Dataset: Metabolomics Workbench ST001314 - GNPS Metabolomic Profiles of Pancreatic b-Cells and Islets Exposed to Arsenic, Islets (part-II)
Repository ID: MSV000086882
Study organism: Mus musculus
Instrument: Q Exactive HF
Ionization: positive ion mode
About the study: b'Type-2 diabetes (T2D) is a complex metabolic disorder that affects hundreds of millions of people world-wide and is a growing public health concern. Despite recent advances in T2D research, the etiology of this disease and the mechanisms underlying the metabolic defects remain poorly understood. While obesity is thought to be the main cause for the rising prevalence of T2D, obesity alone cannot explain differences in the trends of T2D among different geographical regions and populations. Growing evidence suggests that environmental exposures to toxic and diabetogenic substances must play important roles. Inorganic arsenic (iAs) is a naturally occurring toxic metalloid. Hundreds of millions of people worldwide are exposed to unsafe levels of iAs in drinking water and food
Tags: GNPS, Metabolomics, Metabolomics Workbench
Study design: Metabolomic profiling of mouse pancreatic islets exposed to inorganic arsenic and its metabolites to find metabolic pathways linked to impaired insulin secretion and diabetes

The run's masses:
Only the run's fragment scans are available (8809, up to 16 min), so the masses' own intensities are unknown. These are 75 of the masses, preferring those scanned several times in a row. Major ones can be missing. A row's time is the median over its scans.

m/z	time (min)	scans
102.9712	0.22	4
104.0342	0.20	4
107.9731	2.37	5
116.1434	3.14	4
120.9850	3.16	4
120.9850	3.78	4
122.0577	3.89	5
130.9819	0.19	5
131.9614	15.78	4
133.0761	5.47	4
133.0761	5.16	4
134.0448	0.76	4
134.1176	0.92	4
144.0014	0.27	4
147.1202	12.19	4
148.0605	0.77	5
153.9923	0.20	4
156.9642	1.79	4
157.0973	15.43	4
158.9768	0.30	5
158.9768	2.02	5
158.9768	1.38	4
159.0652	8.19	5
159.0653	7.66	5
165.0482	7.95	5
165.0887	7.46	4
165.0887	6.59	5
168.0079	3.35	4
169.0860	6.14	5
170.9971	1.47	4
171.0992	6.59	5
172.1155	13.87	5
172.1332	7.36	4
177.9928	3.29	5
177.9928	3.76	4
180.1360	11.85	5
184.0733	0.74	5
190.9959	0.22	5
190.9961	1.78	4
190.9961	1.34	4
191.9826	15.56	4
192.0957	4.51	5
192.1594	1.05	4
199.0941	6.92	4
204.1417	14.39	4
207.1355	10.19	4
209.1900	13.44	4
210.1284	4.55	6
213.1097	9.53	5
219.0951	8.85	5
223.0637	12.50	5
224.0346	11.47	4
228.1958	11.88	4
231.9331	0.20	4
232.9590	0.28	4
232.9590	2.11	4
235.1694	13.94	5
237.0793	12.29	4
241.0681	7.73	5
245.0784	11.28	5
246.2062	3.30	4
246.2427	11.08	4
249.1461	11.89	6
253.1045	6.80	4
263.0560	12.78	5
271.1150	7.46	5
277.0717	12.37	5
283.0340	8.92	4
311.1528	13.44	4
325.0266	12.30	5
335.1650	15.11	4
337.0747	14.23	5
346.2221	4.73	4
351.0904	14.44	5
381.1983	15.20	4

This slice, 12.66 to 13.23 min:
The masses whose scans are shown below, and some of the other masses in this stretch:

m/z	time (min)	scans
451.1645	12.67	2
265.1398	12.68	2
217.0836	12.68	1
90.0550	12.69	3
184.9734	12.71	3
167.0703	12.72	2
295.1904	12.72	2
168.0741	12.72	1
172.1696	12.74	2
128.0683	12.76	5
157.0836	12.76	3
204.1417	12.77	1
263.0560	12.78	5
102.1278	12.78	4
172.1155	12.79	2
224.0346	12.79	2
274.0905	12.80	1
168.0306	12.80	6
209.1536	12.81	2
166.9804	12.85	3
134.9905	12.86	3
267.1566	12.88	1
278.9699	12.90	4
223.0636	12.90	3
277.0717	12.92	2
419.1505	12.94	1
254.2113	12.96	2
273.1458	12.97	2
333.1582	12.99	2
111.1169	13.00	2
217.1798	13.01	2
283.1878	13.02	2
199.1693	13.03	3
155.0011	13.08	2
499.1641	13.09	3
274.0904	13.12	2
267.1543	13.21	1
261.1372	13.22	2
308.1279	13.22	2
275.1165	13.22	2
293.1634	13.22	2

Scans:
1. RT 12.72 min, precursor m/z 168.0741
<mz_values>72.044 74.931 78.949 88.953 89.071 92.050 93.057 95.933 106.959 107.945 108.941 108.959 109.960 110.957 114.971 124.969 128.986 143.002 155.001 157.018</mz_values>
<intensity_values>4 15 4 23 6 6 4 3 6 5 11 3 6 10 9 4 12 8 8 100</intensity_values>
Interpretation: Unknown.

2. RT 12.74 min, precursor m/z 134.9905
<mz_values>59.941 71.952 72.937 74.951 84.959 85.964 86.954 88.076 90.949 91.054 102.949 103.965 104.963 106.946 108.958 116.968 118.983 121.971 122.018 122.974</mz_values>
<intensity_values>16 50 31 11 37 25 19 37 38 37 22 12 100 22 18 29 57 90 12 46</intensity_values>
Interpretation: Reads as inorganic or metal-containing ion.

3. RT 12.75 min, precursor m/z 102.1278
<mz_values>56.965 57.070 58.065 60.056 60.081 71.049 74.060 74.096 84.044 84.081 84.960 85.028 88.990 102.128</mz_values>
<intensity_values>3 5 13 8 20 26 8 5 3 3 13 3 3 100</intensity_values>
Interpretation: Composition C6H16N+; not identified further.

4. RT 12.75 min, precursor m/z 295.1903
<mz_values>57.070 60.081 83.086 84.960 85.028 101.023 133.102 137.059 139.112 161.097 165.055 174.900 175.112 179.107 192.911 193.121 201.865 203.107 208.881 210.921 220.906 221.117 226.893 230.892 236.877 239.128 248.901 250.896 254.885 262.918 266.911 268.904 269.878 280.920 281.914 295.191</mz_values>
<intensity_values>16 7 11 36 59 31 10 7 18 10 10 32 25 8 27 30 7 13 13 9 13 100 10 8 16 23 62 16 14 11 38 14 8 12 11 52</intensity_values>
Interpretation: Ion C17H27O4+, likely [M+H]+ of C17H26O4; structure open.

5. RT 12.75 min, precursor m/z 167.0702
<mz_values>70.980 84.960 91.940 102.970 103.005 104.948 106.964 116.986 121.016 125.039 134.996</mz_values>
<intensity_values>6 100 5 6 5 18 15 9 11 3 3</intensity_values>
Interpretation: Tentative composition C9H11O3+. This scan alone may not settle the call. Much of the strong signal is not assigned to this ion.

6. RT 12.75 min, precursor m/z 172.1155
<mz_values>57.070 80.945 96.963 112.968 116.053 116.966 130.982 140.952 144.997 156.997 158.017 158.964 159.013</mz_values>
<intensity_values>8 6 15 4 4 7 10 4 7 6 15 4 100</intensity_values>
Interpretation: Tentative composition C9H18NS+. This ion alone may not settle the call. Much of the strong signal is not assigned to this ion.

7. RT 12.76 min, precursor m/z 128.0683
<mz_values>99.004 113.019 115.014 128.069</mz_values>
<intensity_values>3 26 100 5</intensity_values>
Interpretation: Composition C4H11NNaO2+; not identified further. This ion alone may not settle the call. Much of the strong signal is not assigned to this ion.

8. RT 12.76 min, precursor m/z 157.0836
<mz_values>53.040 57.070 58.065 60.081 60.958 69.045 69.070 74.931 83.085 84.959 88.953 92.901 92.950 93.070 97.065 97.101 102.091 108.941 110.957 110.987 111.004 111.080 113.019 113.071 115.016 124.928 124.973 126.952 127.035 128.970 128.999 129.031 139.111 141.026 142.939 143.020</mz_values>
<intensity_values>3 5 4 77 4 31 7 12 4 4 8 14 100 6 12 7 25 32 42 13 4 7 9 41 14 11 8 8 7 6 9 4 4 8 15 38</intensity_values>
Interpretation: Tentative composition C6H14NaO3+. This spectrum alone may not be enough to confirm it.

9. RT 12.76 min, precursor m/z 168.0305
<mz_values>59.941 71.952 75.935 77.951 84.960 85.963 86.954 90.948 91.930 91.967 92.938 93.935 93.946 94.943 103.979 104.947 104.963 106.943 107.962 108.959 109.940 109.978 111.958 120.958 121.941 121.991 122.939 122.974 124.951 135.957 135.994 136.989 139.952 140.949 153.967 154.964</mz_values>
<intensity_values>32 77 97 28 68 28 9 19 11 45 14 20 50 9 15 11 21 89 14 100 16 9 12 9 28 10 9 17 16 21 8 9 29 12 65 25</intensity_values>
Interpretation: Reads as inorganic or metal-containing ion.

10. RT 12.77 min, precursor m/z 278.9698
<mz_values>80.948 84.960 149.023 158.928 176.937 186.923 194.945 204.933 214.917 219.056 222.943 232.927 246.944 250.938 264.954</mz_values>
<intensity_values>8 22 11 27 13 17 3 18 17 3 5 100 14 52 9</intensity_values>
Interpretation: Reads as inorganic or metal-containing ion.

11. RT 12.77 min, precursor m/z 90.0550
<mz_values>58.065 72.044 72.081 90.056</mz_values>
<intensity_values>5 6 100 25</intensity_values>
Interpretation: Composition C3H8NO2+; not identified further. Much of the strong signal is not assigned to this ion.

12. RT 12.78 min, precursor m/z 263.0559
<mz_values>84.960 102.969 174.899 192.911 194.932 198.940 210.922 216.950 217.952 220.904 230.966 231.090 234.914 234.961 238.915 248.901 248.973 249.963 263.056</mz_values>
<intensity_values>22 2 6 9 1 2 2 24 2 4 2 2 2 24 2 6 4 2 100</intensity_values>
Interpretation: Reads as inorganic or metal-containing ion.

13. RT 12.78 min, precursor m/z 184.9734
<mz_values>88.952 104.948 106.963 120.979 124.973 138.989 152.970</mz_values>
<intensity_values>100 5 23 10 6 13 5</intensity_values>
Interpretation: Reads as inorganic or metal-containing ion.

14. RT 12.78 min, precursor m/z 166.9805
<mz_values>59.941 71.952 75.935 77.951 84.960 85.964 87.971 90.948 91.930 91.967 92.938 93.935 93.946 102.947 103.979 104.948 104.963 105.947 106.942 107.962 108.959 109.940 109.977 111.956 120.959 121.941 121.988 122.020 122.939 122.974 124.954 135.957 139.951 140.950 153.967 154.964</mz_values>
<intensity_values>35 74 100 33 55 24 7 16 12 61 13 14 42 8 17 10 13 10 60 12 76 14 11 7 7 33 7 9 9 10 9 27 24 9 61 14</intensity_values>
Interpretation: Reads as inorganic or metal-containing ion.

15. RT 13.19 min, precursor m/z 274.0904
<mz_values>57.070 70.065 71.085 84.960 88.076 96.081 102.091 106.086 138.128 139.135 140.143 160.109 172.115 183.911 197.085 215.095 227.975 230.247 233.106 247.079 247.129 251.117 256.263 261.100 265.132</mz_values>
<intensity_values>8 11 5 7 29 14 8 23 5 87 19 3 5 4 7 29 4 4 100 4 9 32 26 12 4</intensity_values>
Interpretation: Unknown.

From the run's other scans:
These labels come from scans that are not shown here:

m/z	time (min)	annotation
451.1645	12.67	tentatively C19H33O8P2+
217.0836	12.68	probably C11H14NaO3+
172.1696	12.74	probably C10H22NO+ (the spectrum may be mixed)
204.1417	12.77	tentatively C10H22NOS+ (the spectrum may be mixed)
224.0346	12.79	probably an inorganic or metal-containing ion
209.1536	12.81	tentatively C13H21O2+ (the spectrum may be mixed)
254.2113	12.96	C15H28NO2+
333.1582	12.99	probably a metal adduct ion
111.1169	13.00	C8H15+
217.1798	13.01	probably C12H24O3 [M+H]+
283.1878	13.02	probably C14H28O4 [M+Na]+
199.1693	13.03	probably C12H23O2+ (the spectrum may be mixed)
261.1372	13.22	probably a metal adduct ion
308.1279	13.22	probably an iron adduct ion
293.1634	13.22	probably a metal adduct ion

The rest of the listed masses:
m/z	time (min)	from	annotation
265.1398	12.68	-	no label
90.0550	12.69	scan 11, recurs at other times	probably C3H8NO2+ (the spectrum may be mixed) (perhaps background, or a peak's tail)
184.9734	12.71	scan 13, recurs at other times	probably an inorganic or metal-containing ion (perhaps background, or a peak's tail)
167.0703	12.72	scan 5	tentatively C9H11O3+ (the spectrum may be mixed)
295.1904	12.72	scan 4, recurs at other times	probably C17H26O4 [M+H]+ (perhaps background, or a peak's tail)
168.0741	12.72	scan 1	no label
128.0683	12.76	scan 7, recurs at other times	probably C4H11NNaO2+ (the spectrum may be mixed) (perhaps background, or a peak's tail)
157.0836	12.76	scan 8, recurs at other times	tentatively C6H14NaO3+ (perhaps background, or a peak's tail)
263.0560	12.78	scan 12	probably an inorganic or metal-containing ion
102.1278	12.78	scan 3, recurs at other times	probably C6H16N+ (perhaps background, or a peak's tail)
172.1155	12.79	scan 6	tentatively C9H18NS+ (the spectrum may be mixed)
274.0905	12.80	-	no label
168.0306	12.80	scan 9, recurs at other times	probably an inorganic or metal-containing ion (perhaps background, or a peak's tail)
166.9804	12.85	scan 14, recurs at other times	probably an inorganic or metal-containing ion (perhaps background, or a peak's tail)
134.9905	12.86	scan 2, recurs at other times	probably an inorganic or metal-containing ion (perhaps background, or a peak's tail)
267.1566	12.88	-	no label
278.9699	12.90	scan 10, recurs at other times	probably an inorganic or metal-containing ion (perhaps background, or a peak's tail)
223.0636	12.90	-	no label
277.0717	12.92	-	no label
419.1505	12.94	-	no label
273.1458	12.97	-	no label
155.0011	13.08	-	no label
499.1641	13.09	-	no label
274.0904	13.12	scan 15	no label
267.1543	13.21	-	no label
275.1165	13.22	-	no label